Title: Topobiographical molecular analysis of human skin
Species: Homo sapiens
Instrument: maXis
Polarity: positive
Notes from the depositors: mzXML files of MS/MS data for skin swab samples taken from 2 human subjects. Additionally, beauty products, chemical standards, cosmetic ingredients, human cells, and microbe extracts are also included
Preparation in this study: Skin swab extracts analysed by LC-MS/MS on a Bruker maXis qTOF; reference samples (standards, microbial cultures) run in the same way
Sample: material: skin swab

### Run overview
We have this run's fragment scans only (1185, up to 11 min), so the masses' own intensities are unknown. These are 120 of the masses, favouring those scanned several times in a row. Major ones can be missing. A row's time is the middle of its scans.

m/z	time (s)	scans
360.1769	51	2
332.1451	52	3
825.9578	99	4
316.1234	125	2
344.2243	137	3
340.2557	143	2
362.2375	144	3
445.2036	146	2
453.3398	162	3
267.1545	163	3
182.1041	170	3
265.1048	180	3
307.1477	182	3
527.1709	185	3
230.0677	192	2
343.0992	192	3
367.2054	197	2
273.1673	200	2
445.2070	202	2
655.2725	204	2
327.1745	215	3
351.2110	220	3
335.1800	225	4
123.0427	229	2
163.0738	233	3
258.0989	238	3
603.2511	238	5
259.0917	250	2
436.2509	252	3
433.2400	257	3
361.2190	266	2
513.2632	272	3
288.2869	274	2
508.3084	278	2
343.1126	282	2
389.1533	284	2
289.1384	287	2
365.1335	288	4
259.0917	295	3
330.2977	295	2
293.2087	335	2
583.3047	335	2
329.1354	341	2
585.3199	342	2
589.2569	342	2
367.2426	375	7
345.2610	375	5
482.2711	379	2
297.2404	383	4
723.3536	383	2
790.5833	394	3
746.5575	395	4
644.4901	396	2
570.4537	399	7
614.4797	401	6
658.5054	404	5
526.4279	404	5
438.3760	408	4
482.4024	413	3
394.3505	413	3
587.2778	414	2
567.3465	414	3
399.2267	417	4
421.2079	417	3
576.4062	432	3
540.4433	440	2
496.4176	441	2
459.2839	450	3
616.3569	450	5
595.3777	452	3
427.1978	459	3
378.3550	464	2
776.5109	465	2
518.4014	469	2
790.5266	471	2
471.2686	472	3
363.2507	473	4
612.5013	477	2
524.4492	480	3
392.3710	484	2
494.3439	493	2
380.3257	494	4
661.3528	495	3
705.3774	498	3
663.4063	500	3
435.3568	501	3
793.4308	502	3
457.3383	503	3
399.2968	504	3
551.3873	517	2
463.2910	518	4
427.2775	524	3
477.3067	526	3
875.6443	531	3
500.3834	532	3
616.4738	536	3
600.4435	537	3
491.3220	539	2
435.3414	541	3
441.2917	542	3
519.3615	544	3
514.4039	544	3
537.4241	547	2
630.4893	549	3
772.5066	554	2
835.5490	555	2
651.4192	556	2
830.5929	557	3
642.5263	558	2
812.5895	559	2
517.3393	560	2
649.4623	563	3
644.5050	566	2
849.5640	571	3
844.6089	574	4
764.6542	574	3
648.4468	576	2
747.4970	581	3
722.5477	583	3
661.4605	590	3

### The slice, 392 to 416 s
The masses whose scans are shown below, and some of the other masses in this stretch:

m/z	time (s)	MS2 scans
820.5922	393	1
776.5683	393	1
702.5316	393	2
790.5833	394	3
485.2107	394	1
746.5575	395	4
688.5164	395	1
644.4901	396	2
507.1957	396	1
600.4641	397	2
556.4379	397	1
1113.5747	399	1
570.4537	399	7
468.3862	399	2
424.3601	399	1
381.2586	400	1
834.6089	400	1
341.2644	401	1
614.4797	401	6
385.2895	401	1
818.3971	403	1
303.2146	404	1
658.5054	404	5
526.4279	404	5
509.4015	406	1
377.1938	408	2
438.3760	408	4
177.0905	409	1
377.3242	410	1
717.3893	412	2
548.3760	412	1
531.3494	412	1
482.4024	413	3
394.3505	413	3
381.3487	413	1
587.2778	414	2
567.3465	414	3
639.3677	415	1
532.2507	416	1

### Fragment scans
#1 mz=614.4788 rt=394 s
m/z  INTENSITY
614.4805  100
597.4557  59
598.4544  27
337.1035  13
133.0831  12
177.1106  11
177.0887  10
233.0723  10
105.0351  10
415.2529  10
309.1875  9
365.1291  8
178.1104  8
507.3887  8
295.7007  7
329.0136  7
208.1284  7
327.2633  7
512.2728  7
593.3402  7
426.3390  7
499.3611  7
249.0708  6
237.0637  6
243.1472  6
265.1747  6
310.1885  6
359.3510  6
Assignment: The ion is C31H68NO10+. A better scan would help confirm this.
Peak formulas, by exact mass:
- 614.4805 precursor
- 598.4544 C30H64NO10+ (CH4 lost)
- 597.4557 C31H65O10+ (NH3 lost)
- 415.2529 C18H39O10+
- 359.3510 C22H47O3+
- 327.2633 C23H35O+
- 309.1875 C14H29O7+
- 177.1106 C8H17O4+
- 177.0887 C11H13O2+

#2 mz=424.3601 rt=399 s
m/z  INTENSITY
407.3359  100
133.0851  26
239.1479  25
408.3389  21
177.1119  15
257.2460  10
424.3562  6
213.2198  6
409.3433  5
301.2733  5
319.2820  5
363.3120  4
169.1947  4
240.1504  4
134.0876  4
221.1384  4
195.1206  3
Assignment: [M+NH4]+ of C22H46O6; probably Laureth-5, CCCCCCCCCCCCOCCOCCOCCOCCOCCO or a near isomer.
Peak formulas, by exact mass:
- 407.3359 C22H47O6+ (NH3 lost)
- 319.2820 C18H39O4+
- 239.1479 C10H23O6+
- 213.2198 C14H29O+

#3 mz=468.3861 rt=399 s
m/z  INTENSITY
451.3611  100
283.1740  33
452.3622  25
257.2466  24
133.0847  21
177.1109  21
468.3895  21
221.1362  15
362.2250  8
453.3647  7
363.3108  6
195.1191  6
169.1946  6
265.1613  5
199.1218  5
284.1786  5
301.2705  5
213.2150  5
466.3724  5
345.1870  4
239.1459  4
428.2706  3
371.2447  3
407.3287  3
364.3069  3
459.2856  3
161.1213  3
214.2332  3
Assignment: Tentatively Hexaethylene glycol monododecyl ether, CCCCCCCCCCCCOCCOCCOCCOCCOCCOCCO or a related isomer (C24H50O7, [M+NH4]+).
Peak formulas, by exact mass:
- 468.3895 precursor
- 451.3611 C24H51O7+ (NH3 lost)
- 363.3108 C20H43O5+
- 283.1740 C12H27O7+
- 257.2466 C16H33O2+
- 169.1946 C12H25+
Chance of each structure for C24H50O7 [M+NH4]+:
- 37% Hexaethylene glycol monododecyl ether, CCCCCCCCCCCCOCCOCCOCCOCCOCCOCCO
- 63% not listed

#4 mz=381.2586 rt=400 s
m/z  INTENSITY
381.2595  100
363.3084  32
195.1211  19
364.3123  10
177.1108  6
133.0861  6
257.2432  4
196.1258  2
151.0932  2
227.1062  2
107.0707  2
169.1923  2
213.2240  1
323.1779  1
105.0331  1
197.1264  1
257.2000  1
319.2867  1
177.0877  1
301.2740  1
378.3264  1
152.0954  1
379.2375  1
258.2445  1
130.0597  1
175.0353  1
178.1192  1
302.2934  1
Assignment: Best ion formula, uncertain: C20H38NaO5+. Another ion of the same compound would help confirm this.

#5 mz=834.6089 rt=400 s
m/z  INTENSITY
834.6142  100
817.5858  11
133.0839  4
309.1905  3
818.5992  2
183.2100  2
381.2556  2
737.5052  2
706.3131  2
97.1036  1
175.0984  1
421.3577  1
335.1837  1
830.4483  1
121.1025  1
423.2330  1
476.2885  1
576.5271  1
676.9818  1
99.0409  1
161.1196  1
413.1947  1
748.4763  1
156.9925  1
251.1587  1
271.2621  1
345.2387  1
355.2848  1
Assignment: Likely formula C41H84O15 ([M+NH4]+, ion C41H88NO15+). A better scan would help confirm this.
Peak formulas, by exact mass:
- 834.6142 precursor
- 817.5858 C41H85O15+ (NH3 lost)
- 381.2556 C29H33+
- 345.2387 C22H33O3+
- 335.1837 C19H27O5+
- 309.1905 C14H29O7+
- 271.2621 C17H35O2+
- 183.2100 C13H27+
- 133.0839 C6H13O3+
Chance of each structure for C41H84O15 [M+NH4]+:
- 13% CCCCCCCCCCCCCOCCOCCOCCOCCOCCOCCOCCOCCOCCOCCOCCOCCOCCOCCO
- 4% CC(C)CCCCCCCCCCOCCOCCOCCOCCOCCOCCOCCOCCOCCOCCOCCOCCOCCOCCO
- 83% not listed

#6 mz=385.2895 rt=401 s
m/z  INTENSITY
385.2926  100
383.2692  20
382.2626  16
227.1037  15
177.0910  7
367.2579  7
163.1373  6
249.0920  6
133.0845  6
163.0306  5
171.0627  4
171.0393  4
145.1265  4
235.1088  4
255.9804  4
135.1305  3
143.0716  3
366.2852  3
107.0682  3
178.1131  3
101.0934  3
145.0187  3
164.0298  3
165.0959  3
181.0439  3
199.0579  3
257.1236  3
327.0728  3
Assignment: Best ion formula, uncertain: C20H42NaO5+. Another ion of the same compound would help confirm this.

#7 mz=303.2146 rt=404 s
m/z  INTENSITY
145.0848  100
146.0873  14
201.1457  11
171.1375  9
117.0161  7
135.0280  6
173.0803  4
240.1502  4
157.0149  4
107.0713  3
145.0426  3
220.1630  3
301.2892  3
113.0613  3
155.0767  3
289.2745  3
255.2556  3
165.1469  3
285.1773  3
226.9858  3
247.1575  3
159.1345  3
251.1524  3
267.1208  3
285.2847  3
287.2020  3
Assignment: Likely formula C16H30O5 ([M+H]+, ion C16H31O5+). A better scan would help confirm this.
Peak formulas, by exact mass:
- 201.1457 C11H21O3+
- 173.0803 C8H13O4+
- 171.1375 C10H19O2+
- 145.0848 C7H13O3+
- 135.0280 C4H7O5+
- 117.0161 C4H5O4+
Chance of each structure for C16H30O5 [M+H]+:
- 45% dibutyl 2-butoxybutanedioate, CCCCOC(=O)CC(OCCCC)C(=O)OCCCC
- 13% bis(2-methylpropyl) 2-(2-methylpropoxy)butanedioate, CC(C)COC(=O)CC(OCC(C)C)C(=O)OCC(C)C
- 42% not listed

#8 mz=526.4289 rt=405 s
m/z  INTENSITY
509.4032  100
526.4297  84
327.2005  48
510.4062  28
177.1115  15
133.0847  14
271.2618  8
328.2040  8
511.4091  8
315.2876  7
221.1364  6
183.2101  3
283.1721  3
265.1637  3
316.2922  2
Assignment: Likely formula C27H56O8 ([M+NH4]+, ion C27H60NO8+).
Peak formulas, by exact mass:
- 526.4297 precursor
- 509.4032 C27H57O8+ (NH3 lost)
- 327.2005 C14H31O8+
- 271.2618 C17H35O2+
Chance of each structure for C27H56O8 [M+NH4]+:
- 16% CC(C)CCCCCCCCCCOCCOCCOCCOCCOCCOCCOCCO
- 13% CCCCCCCCCCCCCOCCOCCOCCOCCOCCOCCOCCO
- 71% not listed

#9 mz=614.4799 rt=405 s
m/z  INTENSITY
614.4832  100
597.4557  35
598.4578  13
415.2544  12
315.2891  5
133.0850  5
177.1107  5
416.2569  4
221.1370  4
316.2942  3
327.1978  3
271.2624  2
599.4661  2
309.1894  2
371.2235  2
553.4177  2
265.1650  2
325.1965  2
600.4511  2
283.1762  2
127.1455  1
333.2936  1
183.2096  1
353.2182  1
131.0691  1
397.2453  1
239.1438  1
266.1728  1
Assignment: Likely formula C31H64O10 ([M+NH4]+, ion C31H68NO10+). Class: Organooxygen compounds.
Peak formulas, by exact mass:
- 614.4832 precursor
- 597.4557 C31H65O10+ (NH3 lost)
- 415.2544 C18H39O10+
- 371.2235 C16H35O9+
- 327.1978 C14H31O8+
- 315.2891 C19H39O3+
- 309.1894 C14H29O7+
- 271.2624 C17H35O2+
- 265.1650 C12H25O6+
- 221.1370 C10H21O5+
- 183.2096 C13H27+
- 177.1107 C8H17O4+
- 133.0850 C6H13O3+
- 127.1455 C9H19+

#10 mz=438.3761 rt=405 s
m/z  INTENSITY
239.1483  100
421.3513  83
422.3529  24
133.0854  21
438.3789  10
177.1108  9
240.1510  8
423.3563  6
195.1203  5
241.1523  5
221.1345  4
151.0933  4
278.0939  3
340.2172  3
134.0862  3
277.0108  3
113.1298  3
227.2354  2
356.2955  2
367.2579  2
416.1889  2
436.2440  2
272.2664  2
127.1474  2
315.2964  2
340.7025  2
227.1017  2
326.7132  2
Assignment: Likely formula C23H48O6 ([M+NH4]+, ion C23H52NO6+).
Peak formulas, by exact mass:
- 438.3789 precursor
- 421.3513 C23H49O6+ (NH3 lost)
- 239.1483 C10H23O6+
- 221.1345 C10H21O5+
- 195.1203 C8H19O5+
Chance of each structure for C23H48O6 [M+NH4]+:
- 37% 2-[2-[2-[2-(2-tridecoxyethoxy)ethoxy]ethoxy]ethoxy]ethanol, CCCCCCCCCCCCCOCCOCCOCCOCCOCCO
- 3% CCCCCCCCCCC(C)COCCOCCOCCOCCOCCO (in silico)
- 60% not listed

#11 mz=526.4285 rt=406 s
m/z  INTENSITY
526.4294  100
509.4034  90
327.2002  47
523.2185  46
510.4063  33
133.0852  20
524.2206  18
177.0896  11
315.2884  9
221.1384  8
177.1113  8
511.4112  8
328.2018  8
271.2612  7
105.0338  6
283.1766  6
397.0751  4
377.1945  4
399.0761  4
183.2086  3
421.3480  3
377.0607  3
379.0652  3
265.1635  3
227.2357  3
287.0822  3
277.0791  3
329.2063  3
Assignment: Likely formula C27H56O8 ([M+NH4]+, ion C27H60NO8+).
Peak formulas, by exact mass:
- 526.4294 precursor
- 509.4034 C27H57O8+ (NH3 lost)
- 327.2002 C14H31O8+
- 271.2612 C17H35O2+
- 177.0896 C11H13O2+
- 105.0338 C7H5O+
Chance of each structure for C27H56O8 [M+NH4]+:
- 15% CC(C)CCCCCCCCCCOCCOCCOCCOCCOCCOCCOCCO
- 13% CCCCCCCCCCCCCOCCOCCOCCOCCOCCOCCOCCO
- 72% not listed

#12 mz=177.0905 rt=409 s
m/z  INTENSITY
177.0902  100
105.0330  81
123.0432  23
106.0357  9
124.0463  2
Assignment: The ion is C11H13O2+.
Peak formulas, by exact mass:
- 177.0902 precursor
- 123.0432 C7H7O2+ (C4H6 lost)
- 105.0330 C7H5O+ (C4H8O lost)

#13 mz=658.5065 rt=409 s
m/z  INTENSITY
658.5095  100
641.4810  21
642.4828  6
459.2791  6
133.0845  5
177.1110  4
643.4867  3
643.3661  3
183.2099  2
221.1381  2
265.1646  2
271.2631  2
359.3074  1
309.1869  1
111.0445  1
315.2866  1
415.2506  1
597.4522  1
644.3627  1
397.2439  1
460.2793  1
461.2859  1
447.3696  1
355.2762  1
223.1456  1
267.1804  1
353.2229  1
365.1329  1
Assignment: Likely formula C33H68O11 ([M+NH4]+, ion C33H72NO11+).
Peak formulas, by exact mass:
- 658.5095 precursor
- 641.4810 C33H69O11+ (NH3 lost)
- 597.4522 C31H65O10+ (C2H7NO lost)
- 459.2791 C20H43O11+
- 415.2506 C18H39O10+
- 315.2866 C19H39O3+
- 309.1869 C14H29O7+
- 271.2631 C17H35O2+
- 265.1646 C12H25O6+
- 221.1381 C10H21O5+
- 183.2099 C13H27+
- 177.1110 C8H17O4+
- 133.0845 C6H13O3+
- 111.0445 C6H7O2+
Chance of each structure for C33H68O11 [M+NH4]+:
- 41% C13-Alcohol-10-ethoxylate, CCCCCCCCCCCCCOCCOCCOCCOCCOCCOCCOCCOCCOCCOCCO
- 11% CC(C)CCCCCCCCCCOCCOCCOCCOCCOCCOCCOCCOCCOCCOCCO
- 48% not listed

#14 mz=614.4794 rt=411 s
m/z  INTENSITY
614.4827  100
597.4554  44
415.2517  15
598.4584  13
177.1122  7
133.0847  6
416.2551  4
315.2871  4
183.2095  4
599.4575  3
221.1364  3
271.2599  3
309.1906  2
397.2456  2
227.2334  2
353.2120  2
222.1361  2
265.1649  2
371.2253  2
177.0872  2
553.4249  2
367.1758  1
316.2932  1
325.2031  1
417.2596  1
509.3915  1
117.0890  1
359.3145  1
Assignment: Likely formula C31H64O10 ([M+NH4]+, ion C31H68NO10+). Class: Organooxygen compounds.
Peak formulas, by exact mass:
- 614.4827 precursor
- 597.4554 C31H65O10+ (NH3 lost)
- 415.2517 C18H39O10+
- 315.2871 C19H39O3+
- 309.1906 C14H29O7+
- 271.2599 C17H35O2+
- 227.2334 C15H31O+
- 221.1364 C10H21O5+
- 183.2095 C13H27+
- 177.1122 C8H17O4+
- 133.0847 C6H13O3+

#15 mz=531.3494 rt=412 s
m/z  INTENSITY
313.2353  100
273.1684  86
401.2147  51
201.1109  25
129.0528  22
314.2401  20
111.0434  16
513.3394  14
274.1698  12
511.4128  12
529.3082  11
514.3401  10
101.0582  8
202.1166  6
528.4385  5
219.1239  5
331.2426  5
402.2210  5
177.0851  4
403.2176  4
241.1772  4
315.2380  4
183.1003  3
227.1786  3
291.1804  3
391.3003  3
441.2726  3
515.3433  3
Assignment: Best ion formula, uncertain: C28H51O9+.
Peak formulas, by exact mass:
- 513.3394 C28H49O8+ (H2O lost)
- 401.2147 C20H33O8+
- 331.2426 C18H35O5+
- 313.2353 C18H33O4+
- 273.1684 C14H25O5+
- 219.1239 C10H19O5+
- 201.1109 C10H17O4+
- 129.0528 C6H9O3+
- 111.0434 C6H7O2+
- 101.0582 C5H9O2+

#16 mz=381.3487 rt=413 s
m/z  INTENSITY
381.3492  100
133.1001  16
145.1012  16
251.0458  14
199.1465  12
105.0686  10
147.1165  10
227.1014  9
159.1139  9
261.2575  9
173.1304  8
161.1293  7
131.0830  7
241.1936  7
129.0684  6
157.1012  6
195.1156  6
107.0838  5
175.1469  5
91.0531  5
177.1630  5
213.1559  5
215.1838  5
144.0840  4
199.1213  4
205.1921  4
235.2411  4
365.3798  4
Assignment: Best ion formula, uncertain: C28H45+. A better scan would help confirm this.
Peak formulas, by exact mass:
- 381.3492 precursor
- 261.2575 C19H33+
- 241.1936 C18H25+
- 235.2411 C17H31+
- 205.1921 C15H25+
- 199.1465 C15H19+
- 177.1630 C13H21+
- 175.1469 C13H19+
- 173.1304 C13H17+
- 157.1012 C12H13+
- 147.1165 C11H15+
- 145.1012 C11H13+
- 133.1001 C10H13+
- 131.0830 C10H11+
- 129.0684 C10H9+
- 107.0838 C8H11+
- 105.0686 C8H9+
- 91.0531 C7H7+

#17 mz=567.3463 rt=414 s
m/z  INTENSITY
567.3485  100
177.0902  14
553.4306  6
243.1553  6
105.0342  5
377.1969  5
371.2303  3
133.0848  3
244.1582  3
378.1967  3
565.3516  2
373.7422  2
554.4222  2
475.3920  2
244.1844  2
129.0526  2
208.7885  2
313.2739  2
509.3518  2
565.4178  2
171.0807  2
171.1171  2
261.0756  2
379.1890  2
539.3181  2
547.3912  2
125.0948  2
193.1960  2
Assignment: Best ion formula, uncertain: C29H52NaO9+. Another ion of the same compound would help confirm this.
Peak formulas, by exact mass:
- 567.3485 precursor
- 539.3181 C27H48NaO9+ (C2H4 lost)
- 379.1890 C15H32NaO9+
- 313.2739 C19H37O3+
- 261.0756 C14H13O5+
- 193.1960 C14H25+
- 177.0902 C11H13O2+
- 171.1171 C13H15+
- 171.0807 C12H11O+
- 133.0848 C6H13O3+
- 105.0342 C7H5O+

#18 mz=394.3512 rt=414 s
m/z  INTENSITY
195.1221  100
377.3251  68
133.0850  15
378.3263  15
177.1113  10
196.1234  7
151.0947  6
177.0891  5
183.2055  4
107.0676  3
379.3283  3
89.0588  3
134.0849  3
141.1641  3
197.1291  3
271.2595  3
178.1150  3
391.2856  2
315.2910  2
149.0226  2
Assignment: Likely formula C21H44O5 ([M+NH4]+, ion C21H48NO5+). Class: Organooxygen compounds.
Peak formulas, by exact mass:
- 377.3251 C21H45O5+ (NH3 lost)
- 195.1221 C8H19O5+
- 151.0947 C6H15O4+
Chance of each structure for C21H44O5 [M+NH4]+:
- 25% 2-[2-[2-(2-tridecoxyethoxy)ethoxy]ethoxy]ethanol, CCCCCCCCCCCCCOCCOCCOCCOCCO
- 3% 2-[2-[2-[2-(11-methyldodecoxy)ethoxy]ethoxy]ethoxy]ethanol, CC(C)CCCCCCCCCCOCCOCCOCCOCCO
- 72% not listed

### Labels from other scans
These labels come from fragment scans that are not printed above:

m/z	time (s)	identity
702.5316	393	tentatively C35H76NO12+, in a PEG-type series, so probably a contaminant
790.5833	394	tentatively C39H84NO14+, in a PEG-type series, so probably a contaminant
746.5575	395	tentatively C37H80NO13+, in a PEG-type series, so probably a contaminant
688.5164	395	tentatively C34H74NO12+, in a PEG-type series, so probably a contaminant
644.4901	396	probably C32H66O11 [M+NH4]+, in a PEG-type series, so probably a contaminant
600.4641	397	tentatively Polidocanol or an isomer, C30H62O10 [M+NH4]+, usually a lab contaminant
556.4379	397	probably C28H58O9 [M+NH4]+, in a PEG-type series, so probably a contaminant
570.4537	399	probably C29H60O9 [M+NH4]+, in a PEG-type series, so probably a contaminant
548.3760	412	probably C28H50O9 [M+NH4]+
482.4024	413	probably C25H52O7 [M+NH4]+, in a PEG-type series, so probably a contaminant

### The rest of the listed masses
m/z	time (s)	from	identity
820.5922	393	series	likely an ethoxylated polymer, in a series 44.026 Da apart in neutral mass
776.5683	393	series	likely an ethoxylated polymer, in a series 44.026 Da apart in neutral mass
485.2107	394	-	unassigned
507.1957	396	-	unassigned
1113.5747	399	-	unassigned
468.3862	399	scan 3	tentatively Hexaethylene glycol monododecyl ether or an isomer, C24H50O7 [M+NH4]+, usually a lab contaminant
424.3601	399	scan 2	likely Laureth-5 or an isomer, C22H46O6 [M+NH4]+, usually a lab contaminant
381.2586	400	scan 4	tentatively C20H38NaO5+
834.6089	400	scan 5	probably C41H84O15 [M+NH4]+, in a PEG-type series, so probably a contaminant
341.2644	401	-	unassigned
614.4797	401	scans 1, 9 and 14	probably C31H64O10 [M+NH4]+, in a PEG-type series, so probably a contaminant
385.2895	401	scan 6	tentatively C20H42NaO5+
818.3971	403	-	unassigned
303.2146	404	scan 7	probably C16H30O5 [M+H]+
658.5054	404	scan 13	probably C33H68O11 [M+NH4]+, in a PEG-type series, so probably a contaminant
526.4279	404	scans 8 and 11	probably C27H56O8 [M+NH4]+, in a PEG-type series, so probably a contaminant
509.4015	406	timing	probably [M+H]+ of the molecule that gives 526.4279 (C27H56O8), in a PEG-type series, so probably a contaminant
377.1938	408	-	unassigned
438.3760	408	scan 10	probably C23H48O6 [M+NH4]+, in a PEG-type series, so probably a contaminant
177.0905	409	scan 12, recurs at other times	C11H13O2+ (perhaps background, or a peak's tail)
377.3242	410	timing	probably [M+H]+ of the molecule that gives 394.3505 (C21H44O5), in a PEG-type series, so probably a contaminant
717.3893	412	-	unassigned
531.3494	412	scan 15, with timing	probably [M+H]+ of the molecule that gives 548.3760 (C28H50O9)
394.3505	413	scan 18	probably C21H44O5 [M+NH4]+, in a PEG-type series, so probably a contaminant
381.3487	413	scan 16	tentatively C28H45+
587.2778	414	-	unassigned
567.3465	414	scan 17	tentatively C29H52NaO9+
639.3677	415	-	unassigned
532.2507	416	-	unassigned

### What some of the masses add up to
- At 404 s, 2 masses probably come from one molecule, C27H56O8, in a PEG-type series, so probably a contaminant: 526.4279 [M+NH4]+ and 509.4015 [M+H]+.
- At 412 s, 2 masses probably come from one molecule, C28H50O9: 548.3760 [M+NH4]+ and 531.3494 [M+H]+.
- At 413 s, 2 masses probably come from one molecule, C21H44O5, in a PEG-type series, so probably a contaminant: 394.3505 [M+NH4]+ and 377.3242 [M+H]+.